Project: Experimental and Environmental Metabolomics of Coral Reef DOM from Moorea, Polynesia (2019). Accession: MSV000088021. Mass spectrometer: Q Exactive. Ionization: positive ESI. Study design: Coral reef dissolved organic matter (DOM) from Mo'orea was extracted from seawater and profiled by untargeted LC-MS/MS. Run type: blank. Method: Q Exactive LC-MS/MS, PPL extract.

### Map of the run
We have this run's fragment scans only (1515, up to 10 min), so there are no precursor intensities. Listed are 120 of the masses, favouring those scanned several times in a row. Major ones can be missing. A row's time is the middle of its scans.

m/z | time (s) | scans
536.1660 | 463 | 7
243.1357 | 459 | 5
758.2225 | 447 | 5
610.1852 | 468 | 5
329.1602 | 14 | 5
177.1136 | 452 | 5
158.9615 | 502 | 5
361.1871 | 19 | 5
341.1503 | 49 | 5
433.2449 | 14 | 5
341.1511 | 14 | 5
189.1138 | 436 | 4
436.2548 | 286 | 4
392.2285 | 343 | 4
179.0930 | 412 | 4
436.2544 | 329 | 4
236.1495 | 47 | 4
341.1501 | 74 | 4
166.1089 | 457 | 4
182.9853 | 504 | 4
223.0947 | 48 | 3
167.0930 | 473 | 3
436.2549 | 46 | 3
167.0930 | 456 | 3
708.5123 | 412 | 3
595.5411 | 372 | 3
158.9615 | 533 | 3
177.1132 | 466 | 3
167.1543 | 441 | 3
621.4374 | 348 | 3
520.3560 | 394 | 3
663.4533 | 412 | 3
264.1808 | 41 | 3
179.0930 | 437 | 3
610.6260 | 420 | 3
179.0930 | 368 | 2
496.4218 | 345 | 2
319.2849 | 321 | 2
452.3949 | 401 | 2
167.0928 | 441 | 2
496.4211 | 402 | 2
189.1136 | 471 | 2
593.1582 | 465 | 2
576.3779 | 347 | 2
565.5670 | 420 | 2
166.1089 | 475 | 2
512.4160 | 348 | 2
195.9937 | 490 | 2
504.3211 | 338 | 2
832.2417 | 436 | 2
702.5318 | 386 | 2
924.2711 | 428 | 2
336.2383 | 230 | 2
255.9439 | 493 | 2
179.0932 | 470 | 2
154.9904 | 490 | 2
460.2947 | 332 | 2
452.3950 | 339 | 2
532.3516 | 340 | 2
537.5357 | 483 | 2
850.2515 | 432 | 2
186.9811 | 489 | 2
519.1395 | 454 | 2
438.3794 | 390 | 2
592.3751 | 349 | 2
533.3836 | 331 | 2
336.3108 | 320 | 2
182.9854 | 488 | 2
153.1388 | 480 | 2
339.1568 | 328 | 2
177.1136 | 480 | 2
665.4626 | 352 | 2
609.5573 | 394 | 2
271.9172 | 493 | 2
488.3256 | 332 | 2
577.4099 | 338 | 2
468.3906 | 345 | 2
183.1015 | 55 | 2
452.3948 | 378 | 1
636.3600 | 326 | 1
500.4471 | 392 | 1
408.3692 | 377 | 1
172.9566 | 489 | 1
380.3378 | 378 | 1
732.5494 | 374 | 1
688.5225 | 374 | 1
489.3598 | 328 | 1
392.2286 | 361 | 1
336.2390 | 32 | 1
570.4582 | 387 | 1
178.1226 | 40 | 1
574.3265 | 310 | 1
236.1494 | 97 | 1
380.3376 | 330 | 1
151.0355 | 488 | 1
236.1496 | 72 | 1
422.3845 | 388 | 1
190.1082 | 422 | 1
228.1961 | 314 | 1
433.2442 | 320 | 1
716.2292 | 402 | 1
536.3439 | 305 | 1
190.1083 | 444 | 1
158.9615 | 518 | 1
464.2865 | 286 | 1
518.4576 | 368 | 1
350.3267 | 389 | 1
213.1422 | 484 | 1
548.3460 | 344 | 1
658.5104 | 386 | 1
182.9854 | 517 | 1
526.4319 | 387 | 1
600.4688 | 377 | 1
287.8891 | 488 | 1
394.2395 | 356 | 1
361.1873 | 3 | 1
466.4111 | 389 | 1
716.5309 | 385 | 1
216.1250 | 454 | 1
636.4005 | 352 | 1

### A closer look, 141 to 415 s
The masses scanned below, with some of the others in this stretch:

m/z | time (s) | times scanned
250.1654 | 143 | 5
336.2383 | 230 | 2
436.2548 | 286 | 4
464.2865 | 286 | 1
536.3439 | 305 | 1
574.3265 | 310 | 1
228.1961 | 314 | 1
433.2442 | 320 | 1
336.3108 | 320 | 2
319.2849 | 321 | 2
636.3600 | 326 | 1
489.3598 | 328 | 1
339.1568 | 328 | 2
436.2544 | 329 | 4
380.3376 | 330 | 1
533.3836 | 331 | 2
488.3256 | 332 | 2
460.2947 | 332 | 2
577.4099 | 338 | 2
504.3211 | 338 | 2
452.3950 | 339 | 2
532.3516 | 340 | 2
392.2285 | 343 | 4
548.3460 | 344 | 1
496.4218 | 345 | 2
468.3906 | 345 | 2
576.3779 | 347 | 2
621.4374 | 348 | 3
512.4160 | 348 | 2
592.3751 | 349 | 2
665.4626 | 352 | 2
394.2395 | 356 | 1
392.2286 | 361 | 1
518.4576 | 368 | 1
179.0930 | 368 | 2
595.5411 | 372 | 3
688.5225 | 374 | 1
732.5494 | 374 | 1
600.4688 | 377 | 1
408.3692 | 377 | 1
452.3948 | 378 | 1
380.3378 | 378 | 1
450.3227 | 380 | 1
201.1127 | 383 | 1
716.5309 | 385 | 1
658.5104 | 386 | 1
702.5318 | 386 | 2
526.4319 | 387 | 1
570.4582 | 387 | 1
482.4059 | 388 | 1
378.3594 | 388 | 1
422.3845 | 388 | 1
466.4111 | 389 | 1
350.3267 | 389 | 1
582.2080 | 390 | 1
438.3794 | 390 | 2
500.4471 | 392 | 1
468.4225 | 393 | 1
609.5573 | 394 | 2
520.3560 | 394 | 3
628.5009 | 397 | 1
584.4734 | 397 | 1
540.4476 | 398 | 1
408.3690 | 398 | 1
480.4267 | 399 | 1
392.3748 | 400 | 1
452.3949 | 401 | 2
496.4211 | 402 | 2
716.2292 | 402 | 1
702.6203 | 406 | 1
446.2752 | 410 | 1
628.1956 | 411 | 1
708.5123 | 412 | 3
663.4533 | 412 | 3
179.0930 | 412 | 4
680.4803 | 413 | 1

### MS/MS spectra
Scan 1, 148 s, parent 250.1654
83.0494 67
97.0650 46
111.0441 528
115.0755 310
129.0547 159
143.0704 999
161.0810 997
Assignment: Ion C11H24NO5+, likely [M+NH4]+ of C11H20O5; structure open.
Structure candidates for C11H20O5 [M+NH4]+, most likely first: 7-(4-hydroxybutoxy)-7-oxoheptanoic acid, O=C(O)CCCCCC(=O)OCCCCO 11%; 6-O-(4-hydroxybutyl) 1-O-methyl hexanedioate, COC(=O)CCCCC(=O)OCCCCO 8%; something else 81%
Peak assignments: 83.0494 C5H7O+; 97.0650 C6H9O+; 111.0441 C6H7O2+; 115.0755 C6H11O2+; 161.0810 C7H13O4+ loss of C4H11NO

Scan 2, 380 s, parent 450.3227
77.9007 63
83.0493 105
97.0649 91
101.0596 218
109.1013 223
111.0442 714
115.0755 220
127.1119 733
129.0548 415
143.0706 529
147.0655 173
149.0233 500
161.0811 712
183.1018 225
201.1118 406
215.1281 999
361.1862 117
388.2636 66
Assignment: Best ion formula, uncertain: C26H44NO5+.
Peak assignments: 83.0493 C5H7O+; 97.0649 C6H9O+; 101.0596 C5H9O2+; 109.1013 C8H13+; 111.0442 C6H7O2+; 115.0755 C6H11O2+; 127.1119 C8H15O+; 143.0706 C7H11O3+; 147.0655 C6H11O4+; 149.0233 C8H5O3+; 161.0811 C7H13O4+; 183.1018 C10H15O3+; 201.1118 C10H17O4+; 215.1281 C11H19O4+

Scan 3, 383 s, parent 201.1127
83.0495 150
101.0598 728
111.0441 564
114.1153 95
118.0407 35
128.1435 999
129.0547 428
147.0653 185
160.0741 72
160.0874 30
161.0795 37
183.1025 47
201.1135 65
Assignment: Composition C10H17O4+; not identified further. Possibly formed in the source.
Peak assignments: 83.0495 C5H7O+; 101.0598 C5H9O2+; 111.0441 C6H7O2+ loss of C4H10O2; 147.0653 C6H11O4+ loss of C4H6; 183.1025 C10H15O3+ loss of H2O; 201.1135 precursor

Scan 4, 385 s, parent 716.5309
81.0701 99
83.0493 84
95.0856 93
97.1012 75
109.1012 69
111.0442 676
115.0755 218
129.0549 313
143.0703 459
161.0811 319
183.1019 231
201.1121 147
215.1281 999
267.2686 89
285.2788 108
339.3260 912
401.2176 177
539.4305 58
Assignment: Ranked ion formulas (unconfirmed): C39H74NO10+, score 0.76. Under C39H74NO10+: fragment formulas: 539.4305 C32H59O6+, 401.2176 C20H33O8+, 339.3260 C22H43O2+, 285.2788 C18H37O2+, 267.2686 C18H35O+, 215.1281 C11H19O4+, 201.1121 C10H17O4+, 183.1019 C10H15O3+, 161.0811 C7H13O4+, 143.0703 C7H11O3+, 115.0755 C6H11O2+, 111.0442 C6H7O2+, 109.1012 C8H13+, 97.1012 C7H13+, 95.0856 C7H11+, 83.0493 C5H7O+, 81.0701 C6H9+.

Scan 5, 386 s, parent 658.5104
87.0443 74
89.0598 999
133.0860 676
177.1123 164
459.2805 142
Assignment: Ion C33H72NO11+, likely [M+NH4]+ of C33H68O11; structure open. Class: Organooxygen compounds.
Structure candidates for C33H68O11 [M+NH4]+, most likely first: C13-Alcohol-10-ethoxylate, CCCCCCCCCCCCCOCCOCCOCCOCCOCCOCCOCCOCCOCCOCCO 23%; CCCCCCCCCCCC(C)OCCOCCOCCOCCOCCOCCOCCOCCOCCOCCO 20%; CC(C)CCCCCCCCCCOCCOCCOCCOCCOCCOCCOCCOCCOCCOCCO 5%; something else 52%
Peak assignments: 87.0443 C4H7O2+; 89.0598 C4H9O2+; 133.0860 C6H13O3+; 177.1123 C8H17O4+; 459.2805 C20H43O11+

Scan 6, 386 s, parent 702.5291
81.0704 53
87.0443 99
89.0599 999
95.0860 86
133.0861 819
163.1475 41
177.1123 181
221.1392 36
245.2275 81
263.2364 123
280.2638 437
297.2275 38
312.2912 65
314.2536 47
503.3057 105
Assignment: Fragments with one fitting formula: 133.0861 C6H13O3+, 95.0860 C7H11+, 89.0599 C4H9O2+, 87.0443 C4H7O2+, 81.0704 C6H9+. Possible markers: 133.0861 (polyethylene glycol unit), 89.0599 (polyethylene glycol unit).

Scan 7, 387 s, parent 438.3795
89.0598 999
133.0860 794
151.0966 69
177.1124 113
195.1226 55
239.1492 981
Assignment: Ion C23H52NO6+, likely [M+NH4]+ of C23H48O6; structure open. Class: Organooxygen compounds.
Structure candidates for C23H48O6 [M+NH4]+, most likely first: 2-[2-[2-[2-(2-tridecoxyethoxy)ethoxy]ethoxy]ethoxy]ethanol, CCCCCCCCCCCCCOCCOCCOCCOCCOCCO 20%; CCCCCCCCCCCC(C)OCCOCCOCCOCCOCCO (in silico) 11%; something else 69%
Peak assignments: 151.0966 C6H15O4+; 195.1226 C8H19O5+; 239.1492 C10H23O6+

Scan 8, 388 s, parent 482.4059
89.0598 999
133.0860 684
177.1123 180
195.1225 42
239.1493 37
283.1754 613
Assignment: Ion C25H56NO7+, likely [M+NH4]+ of C25H52O7; structure open. Class: Organooxygen compounds.
Structure candidates for C25H52O7 [M+NH4]+, most likely first: CCCCCCCCCCCCCOCCOCCOCCOCCOCCOCCO 27%; CCCCCCCCCCCC(C)OCCOCCOCCOCCOCCOCCO (in silico) 8%; something else 65%
Peak assignments: 195.1225 C8H19O5+; 283.1754 C12H27O7+

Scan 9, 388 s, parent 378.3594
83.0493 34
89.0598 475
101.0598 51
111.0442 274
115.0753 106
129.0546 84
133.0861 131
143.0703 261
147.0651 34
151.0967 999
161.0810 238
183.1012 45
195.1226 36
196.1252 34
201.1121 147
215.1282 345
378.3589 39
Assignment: Tentatively 2-[2-(2-pentadecoxyethoxy)ethoxy]ethanol, CCCCCCCCCCCCCCCOCCOCCOCCO or a related isomer (C21H44O4, [M+NH4]+). Class: Organooxygen compounds.
Structure candidates for C21H44O4 [M+NH4]+, most likely first: 2-[2-(2-pentadecoxyethoxy)ethoxy]ethanol, CCCCCCCCCCCCCCCOCCOCCOCCO 27%; something else 73%
Peak assignments: 101.0598 C5H9O2+; 115.0753 C6H11O2+; 151.0967 C6H15O4+; 378.3589 precursor

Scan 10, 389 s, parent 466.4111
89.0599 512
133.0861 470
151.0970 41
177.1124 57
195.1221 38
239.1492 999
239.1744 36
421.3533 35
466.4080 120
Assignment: Ion C25H56NO6+, likely [M+NH4]+ of C25H52O6; structure open.
Structure candidates for C25H52O6 [M+NH4]+, most likely first: CCCCCCCCCCCCCCCOCCOCCOCCOCCOCCO 29%; CCCCCCCCCCCCCC(C)OCCOCCOCCOCCOCCO (in silico) 6%; something else 65%
Peak assignments: 151.0970 C6H15O4+; 239.1492 C10H23O6+; 466.4080 precursor

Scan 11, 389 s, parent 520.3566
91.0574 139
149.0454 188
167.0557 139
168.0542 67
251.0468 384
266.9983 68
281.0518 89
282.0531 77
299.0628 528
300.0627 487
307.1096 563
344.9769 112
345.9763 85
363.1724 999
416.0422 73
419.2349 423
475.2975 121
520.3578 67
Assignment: Tentatively bis(2,4-ditert-butylphenyl) ethyl phosphate, CCOP(=O)(Oc1ccc(C(C)(C)C)cc1C(C)(C)C)Oc1ccc(C(C)(C)C)cc1C(C)(C)C (C30H47O4P, [M+NH4]+). A better scan would help confirm this.
Structure candidates for C30H47O4P [M+NH4]+, most likely first: bis(2,4-ditert-butylphenyl) ethyl phosphate, CCOP(=O)(Oc1ccc(C(C)(C)C)cc1C(C)(C)C)Oc1ccc(C(C)(C)C)cc1C(C)(C)C 69%; something else 31%
Peak assignments: 251.0468 C12H12O4P+; 307.1096 C16H20O4P+; 363.1724 C20H28O4P+; 419.2349 C24H36O4P+; 475.2975 C28H44O4P+ loss of C2H7N; 520.3578 precursor

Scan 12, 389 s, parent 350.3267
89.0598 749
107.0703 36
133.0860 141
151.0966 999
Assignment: Tentatively 2-[2-(2-tridecoxyethoxy)ethoxy]ethanol, CCCCCCCCCCCCCOCCOCCOCCO or a related isomer (C19H40O4, [M+NH4]+). Class: Organooxygen compounds.
Peak assignments: 151.0966 C6H15O4+

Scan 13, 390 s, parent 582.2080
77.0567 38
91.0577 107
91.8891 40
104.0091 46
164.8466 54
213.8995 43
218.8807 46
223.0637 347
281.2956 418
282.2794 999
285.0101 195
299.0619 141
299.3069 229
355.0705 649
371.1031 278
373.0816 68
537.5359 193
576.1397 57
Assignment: Reads as siloxane background ion.

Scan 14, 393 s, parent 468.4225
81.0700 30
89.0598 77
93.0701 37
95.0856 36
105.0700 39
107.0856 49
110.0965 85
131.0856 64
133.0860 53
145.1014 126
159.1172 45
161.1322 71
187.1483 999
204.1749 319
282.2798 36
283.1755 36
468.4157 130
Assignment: Ranked ion formulas (unconfirmed): C32H54NO+, score 0.22. Fragments with one fitting formula: 161.1322 C12H17+, 145.1014 C11H13+, 133.0860 C6H13O3+, 131.0856 C10H11+, 110.0965 C7H12N+, 89.0598 C4H9O2+.

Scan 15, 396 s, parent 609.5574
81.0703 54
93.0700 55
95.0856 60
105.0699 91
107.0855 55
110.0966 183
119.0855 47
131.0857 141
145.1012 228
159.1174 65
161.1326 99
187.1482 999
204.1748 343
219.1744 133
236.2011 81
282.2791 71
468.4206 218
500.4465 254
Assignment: Ranked ion formulas (unconfirmed): C37H73N2O4+, score 0.44. Fragments with one fitting formula: 161.1326 C12H17+, 159.1174 C12H15+, 145.1012 C11H13+, 131.0857 C10H11+, 110.0966 C7H12N+, 107.0855 C8H11+, 105.0699 C8H9+, 95.0856 C7H11+, 93.0700 C7H9+, 81.0703 C6H9+.

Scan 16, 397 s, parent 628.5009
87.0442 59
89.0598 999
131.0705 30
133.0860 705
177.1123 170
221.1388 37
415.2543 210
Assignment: Tentatively CCCCCCCCCCCCCCOCCOCCOCCOCCOCCOCCOCCOCCOCCO or a related isomer (C32H66O10, [M+NH4]+). Class: Organooxygen compounds.
Peak assignments: 87.0442 C4H7O2+; 89.0598 C4H9O2+; 133.0860 C6H13O3+; 177.1123 C8H17O4+; 415.2543 C18H39O10+

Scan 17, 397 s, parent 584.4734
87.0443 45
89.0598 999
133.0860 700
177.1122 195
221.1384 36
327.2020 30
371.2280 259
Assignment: Tentatively CCCCCCCCCCCCCCOCCOCCOCCOCCOCCOCCOCCOCCO or a related isomer (C30H62O9, [M+NH4]+).
Peak assignments: 87.0443 C4H7O2+; 89.0598 C4H9O2+; 133.0860 C6H13O3+; 177.1122 C8H17O4+; 371.2280 C16H35O9+

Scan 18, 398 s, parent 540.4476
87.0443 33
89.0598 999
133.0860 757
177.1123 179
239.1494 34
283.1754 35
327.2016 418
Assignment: Tentatively CCCCCCCCCCCCCCOCCOCCOCCOCCOCCOCCOCCO or a related isomer (C28H58O8, [M+NH4]+). Class: Organooxygen compounds.
Peak assignments: 327.2016 C14H31O8+

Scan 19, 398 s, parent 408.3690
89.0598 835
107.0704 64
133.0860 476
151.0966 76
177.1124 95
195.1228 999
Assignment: Tentatively 2-[2-[2-(2-tetradecoxyethoxy)ethoxy]ethoxy]ethanol, CCCCCCCCCCCCCCOCCOCCOCCOCCO or a related isomer (C22H46O5, [M+NH4]+). Class: Organooxygen compounds.
Peak assignments: 107.0704 C4H11O3+; 151.0966 C6H15O4+; 195.1228 C8H19O5+

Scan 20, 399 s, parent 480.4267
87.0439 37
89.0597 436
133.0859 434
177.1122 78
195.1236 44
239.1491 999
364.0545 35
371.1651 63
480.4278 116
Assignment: Tentatively 2-[2-[2-[2-(2-hexadecoxyethoxy)ethoxy]ethoxy]ethoxy]ethanol, CCCCCCCCCCCCCCCCOCCOCCOCCOCCOCCO or a related isomer (C26H54O6, [M+NH4]+). Class: Organooxygen compounds.
Peak assignments: 195.1236 C8H19O5+; 239.1491 C10H23O6+; 480.4278 precursor

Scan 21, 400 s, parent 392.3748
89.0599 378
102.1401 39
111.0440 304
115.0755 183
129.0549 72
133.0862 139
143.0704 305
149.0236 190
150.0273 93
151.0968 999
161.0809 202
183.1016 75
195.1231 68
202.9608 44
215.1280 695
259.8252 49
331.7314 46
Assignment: Tentatively 2-[2-(2-hexadecoxyethoxy)ethoxy]ethanol, CCCCCCCCCCCCCCCCOCCOCCOCCO or a related isomer (C22H46O4, [M+NH4]+).
Structure candidates for C22H46O4 [M+NH4]+, most likely first: 2-[2-(2-hexadecoxyethoxy)ethoxy]ethanol, CCCCCCCCCCCCCCCCOCCOCCOCCO 31%; something else 69%
Peak assignments: 115.0755 C6H11O2+; 151.0968 C6H15O4+

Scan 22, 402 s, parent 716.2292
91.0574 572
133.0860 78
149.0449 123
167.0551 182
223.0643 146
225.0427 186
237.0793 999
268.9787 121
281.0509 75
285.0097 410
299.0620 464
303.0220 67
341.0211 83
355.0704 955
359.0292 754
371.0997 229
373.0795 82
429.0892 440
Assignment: Reads as siloxane background ion.

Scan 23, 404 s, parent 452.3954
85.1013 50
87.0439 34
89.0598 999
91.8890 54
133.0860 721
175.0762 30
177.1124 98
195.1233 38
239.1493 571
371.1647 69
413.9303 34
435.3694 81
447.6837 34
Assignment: Likely CCCCCCCCCCCCCCOCCOCCOCCOCCOCCO or a close isomer (C24H50O6, [M+NH4]+). Class: Organooxygen compounds.
Peak assignments: 85.1013 C6H13+; 239.1493 C10H23O6+; 435.3694 C24H51O6+ loss of NH3

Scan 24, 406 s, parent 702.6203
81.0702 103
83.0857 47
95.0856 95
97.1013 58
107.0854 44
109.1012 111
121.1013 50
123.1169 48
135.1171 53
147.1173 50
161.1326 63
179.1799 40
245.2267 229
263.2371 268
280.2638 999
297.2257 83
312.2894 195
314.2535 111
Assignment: Ranked ion formulas (unconfirmed): C48H80NO2+, score 0.64. Top candidate: [M+NH4]+ of C48H76O2. Under C48H80NO2+: fragments: 312.2894 C19H38NO2+, 280.2638 C18H34NO+, 263.2371 C18H31O+, 245.2267 C18H29+, 179.1799 C13H23+, 161.1326 C12H17+, 147.1173 C11H15+, 135.1171 C10H15+, 123.1169 C9H15+, 121.1013 C9H13+, 109.1012 C8H13+, 107.0854 C8H11+, 97.1013 C7H13+, 95.0856 C7H11+, 83.0857 C6H11+, 81.0702 C6H9+.

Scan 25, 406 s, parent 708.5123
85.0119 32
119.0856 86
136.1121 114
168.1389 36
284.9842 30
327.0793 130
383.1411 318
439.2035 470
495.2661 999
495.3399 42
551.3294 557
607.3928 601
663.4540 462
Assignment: Ranked ion formulas (unconfirmed): C44H71NO4P+, score 0.09. Losses from the precursor: C2H7N to 663.4540. Fragments with one fitting formula: 136.1121 C9H14N+, 119.0856 C9H11+.

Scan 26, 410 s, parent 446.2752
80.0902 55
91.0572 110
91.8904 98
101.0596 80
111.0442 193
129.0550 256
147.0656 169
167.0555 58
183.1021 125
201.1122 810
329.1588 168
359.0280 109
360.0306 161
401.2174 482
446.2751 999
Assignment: Best ion formula, uncertain: C22H40NO8+.
Peak assignments: 101.0596 C5H9O2+; 111.0442 C6H7O2+; 147.0656 C6H11O4+; 167.0555 C5H11O6+; 183.1021 C10H15O3+; 201.1122 C10H17O4+; 329.1588 C16H25O7+; 401.2174 C20H33O8+ loss of C2H7N; 446.2751 precursor

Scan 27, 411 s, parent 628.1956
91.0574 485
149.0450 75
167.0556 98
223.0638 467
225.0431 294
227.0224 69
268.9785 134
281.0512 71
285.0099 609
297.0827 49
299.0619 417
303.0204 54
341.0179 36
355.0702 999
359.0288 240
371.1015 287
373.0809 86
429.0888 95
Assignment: Reads as siloxane background ion.

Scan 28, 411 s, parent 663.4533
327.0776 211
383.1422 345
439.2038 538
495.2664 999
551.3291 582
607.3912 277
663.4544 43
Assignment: Tris(2,4-di-tert-butylphenyl)phosphate, C42H63O4P, [M+H]+, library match (level 2). SMILES CC(C)(C)c1ccc(OP(=O)(Oc2ccc(C(C)(C)C)cc2C(C)(C)C)Oc2ccc(C(C)(C)C)cc2C(C)(C)C)c(C(C)(C)C)c1. Belongs to Organic acids and derivatives / Organic phosphoric acids and derivatives.
Peak assignments: 383.1422 C22H24O4P+; 439.2038 C26H32O4P+; 495.2664 C30H40O4P+; 551.3291 C34H48O4P+; 607.3912 C38H56O4P+ loss of C4H8; 663.4544 precursor

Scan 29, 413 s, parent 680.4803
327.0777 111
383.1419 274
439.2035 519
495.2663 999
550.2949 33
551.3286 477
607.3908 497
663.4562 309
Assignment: Comes out with scan 28, and the two masses fit one molecule, C42H63O4P, as [M+H]+ there and [M+NH4]+ here. Likely Tris(2,4-di-tert-butylphenyl)phosphate, CC(C)(C)c1ccc(OP(=O)(Oc2ccc(C(C)(C)C)cc2C(C)(C)C)Oc2ccc(C(C)(C)C)cc2C(C)(C)C)c(C(C)(C)C)c1 (C42H63O4P, [M+NH4]+). Class: Organic phosphoric acids and derivatives.
Structure candidates for C42H63O4P [M+NH4]+, most likely first: Tris(2,4-di-tert-butylphenyl)phosphate, CC(C)(C)c1ccc(OP(=O)(Oc2ccc(C(C)(C)C)cc2C(C)(C)C)Oc2ccc(C(C)(C)C)cc2C(C)(C)C)c(C(C)(C)C)c1 84%; something else 16%
Peak assignments: 327.0777 C18H16O4P+; 383.1419 C22H24O4P+; 439.2035 C26H32O4P+; 495.2663 C30H40O4P+; 551.3286 C34H48O4P+; 607.3908 C38H56O4P+ loss of C4H11N; 663.4562 C42H64O4P+ loss of NH3

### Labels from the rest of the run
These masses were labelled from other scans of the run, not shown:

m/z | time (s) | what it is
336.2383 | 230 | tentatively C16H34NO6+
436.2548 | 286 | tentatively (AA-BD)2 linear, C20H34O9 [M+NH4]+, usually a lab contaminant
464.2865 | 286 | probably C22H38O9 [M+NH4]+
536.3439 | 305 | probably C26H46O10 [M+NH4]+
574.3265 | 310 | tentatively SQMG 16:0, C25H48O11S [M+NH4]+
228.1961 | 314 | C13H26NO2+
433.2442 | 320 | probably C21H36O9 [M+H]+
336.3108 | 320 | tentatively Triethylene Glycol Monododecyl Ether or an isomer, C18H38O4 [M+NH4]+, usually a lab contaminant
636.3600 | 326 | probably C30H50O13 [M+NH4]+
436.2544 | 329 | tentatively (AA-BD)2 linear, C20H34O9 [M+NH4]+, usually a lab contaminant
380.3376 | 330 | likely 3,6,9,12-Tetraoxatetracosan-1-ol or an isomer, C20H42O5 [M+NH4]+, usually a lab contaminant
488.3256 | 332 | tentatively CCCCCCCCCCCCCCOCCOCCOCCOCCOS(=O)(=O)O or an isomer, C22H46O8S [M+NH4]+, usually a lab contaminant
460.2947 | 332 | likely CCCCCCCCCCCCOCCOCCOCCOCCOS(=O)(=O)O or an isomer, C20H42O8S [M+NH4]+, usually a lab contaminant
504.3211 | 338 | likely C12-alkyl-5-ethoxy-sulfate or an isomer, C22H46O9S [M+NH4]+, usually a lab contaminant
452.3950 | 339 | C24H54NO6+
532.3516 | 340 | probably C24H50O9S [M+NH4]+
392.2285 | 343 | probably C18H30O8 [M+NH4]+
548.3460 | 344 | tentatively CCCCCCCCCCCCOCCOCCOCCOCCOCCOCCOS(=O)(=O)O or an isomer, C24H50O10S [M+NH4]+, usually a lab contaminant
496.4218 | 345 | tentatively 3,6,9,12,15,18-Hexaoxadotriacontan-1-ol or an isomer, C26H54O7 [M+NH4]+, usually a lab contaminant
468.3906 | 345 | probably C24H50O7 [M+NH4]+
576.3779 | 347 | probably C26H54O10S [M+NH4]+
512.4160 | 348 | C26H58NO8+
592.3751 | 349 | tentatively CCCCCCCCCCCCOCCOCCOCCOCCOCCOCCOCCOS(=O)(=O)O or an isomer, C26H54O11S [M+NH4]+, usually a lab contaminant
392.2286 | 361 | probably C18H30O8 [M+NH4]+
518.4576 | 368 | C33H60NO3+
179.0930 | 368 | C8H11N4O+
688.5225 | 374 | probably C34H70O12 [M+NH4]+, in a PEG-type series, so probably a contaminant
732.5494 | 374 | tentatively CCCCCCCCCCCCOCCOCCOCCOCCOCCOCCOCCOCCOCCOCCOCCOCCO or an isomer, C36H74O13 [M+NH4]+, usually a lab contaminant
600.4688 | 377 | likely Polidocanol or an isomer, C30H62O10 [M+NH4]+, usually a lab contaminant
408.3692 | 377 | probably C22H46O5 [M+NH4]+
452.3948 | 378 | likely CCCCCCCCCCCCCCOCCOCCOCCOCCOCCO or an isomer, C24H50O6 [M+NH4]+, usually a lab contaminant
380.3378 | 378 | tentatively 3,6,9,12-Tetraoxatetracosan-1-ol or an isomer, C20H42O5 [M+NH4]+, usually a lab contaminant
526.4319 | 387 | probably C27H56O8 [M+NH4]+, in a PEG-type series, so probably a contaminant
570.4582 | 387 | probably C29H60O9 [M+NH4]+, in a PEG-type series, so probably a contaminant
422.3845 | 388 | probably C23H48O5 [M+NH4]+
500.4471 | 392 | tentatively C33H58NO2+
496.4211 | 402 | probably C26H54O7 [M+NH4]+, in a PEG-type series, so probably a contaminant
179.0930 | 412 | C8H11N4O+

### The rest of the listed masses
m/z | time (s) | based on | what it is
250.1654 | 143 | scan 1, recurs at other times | probably C11H20O5 [M+NH4]+ (perhaps background, or a peak's tail)
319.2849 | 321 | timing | probably [M+H]+ of the molecule that gives 336.3108 (tentatively Triethylene Glycol Monododecyl Ether or an isomer), usually a lab contaminant
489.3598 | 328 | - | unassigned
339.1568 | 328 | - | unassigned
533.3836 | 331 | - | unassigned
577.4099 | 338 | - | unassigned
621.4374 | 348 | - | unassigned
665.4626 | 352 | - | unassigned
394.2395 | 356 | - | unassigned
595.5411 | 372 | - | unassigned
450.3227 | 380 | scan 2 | tentatively C26H44NO5+
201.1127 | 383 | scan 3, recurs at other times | C10H17O4+ (perhaps background, or a peak's tail)
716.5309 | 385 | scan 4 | unassigned
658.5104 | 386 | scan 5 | probably C33H68O11 [M+NH4]+
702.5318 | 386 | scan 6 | unassigned
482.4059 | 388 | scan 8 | probably C25H52O7 [M+NH4]+, in a PEG-type series, so probably a contaminant
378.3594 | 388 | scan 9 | tentatively 2-[2-(2-pentadecoxyethoxy)ethoxy]ethanol or an isomer, C21H44O4 [M+NH4]+, usually a lab contaminant
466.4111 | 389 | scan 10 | probably C25H52O6 [M+NH4]+
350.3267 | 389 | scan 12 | tentatively 2-[2-(2-tridecoxyethoxy)ethoxy]ethanol or an isomer, C19H40O4 [M+NH4]+, usually a lab contaminant
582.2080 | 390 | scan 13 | probably a siloxane background ion
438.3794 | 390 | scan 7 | probably C23H48O6 [M+NH4]+, in a PEG-type series, so probably a contaminant
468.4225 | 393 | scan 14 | unassigned
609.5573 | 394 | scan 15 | unassigned
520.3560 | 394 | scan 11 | tentatively bis(2,4-ditert-butylphenyl) ethyl phosphate, C30H47O4P [M+NH4]+, usually a lab contaminant
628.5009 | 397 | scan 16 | tentatively CCCCCCCCCCCCCCOCCOCCOCCOCCOCCOCCOCCOCCOCCO or an isomer, C32H66O10 [M+NH4]+, usually a lab contaminant
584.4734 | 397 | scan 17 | tentatively CCCCCCCCCCCCCCOCCOCCOCCOCCOCCOCCOCCOCCO or an isomer, C30H62O9 [M+NH4]+, usually a lab contaminant
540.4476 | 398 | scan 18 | tentatively CCCCCCCCCCCCCCOCCOCCOCCOCCOCCOCCOCCO or an isomer, C28H58O8 [M+NH4]+, usually a lab contaminant
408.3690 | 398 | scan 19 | tentatively 2-[2-[2-(2-tetradecoxyethoxy)ethoxy]ethoxy]ethanol or an isomer, C22H46O5 [M+NH4]+, usually a lab contaminant
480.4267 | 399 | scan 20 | tentatively 2-[2-[2-[2-(2-hexadecoxyethoxy)ethoxy]ethoxy]ethoxy]ethanol or an isomer, C26H54O6 [M+NH4]+, usually a lab contaminant
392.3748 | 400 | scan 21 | tentatively 2-[2-(2-hexadecoxyethoxy)ethoxy]ethanol or an isomer, C22H46O4 [M+NH4]+, usually a lab contaminant
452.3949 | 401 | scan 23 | likely CCCCCCCCCCCCCCOCCOCCOCCOCCOCCO or an isomer, C24H50O6 [M+NH4]+, usually a lab contaminant
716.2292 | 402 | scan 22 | probably a siloxane background ion
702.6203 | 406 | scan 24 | unassigned
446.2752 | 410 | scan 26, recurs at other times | tentatively C22H40NO8+ (perhaps background, or a peak's tail)
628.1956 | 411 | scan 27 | probably a siloxane background ion
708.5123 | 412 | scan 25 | unassigned
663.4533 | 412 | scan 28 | putatively Tris(2,4-di-tert-butylphenyl)phosphate, C42H63O4P [M+H]+, usually a lab contaminant
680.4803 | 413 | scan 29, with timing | probably [M+NH4]+ of the molecule that gives 663.4533 (putatively Tris(2,4-di-tert-butylphenyl)phosphate), usually a lab contaminant

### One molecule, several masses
- At 320 s, 2 masses probably come from one molecule, tentatively Triethylene Glycol Monododecyl Ether or an isomer (C18H38O4), usually a lab contaminant: 336.3108 [M+NH4]+ and 319.2849 [M+H]+.
- At 412 s, 2 masses probably come from one molecule, putatively Tris(2,4-di-tert-butylphenyl)phosphate (C42H63O4P), usually a lab contaminant: 663.4533 [M+H]+ and 680.4803 [M+NH4]+.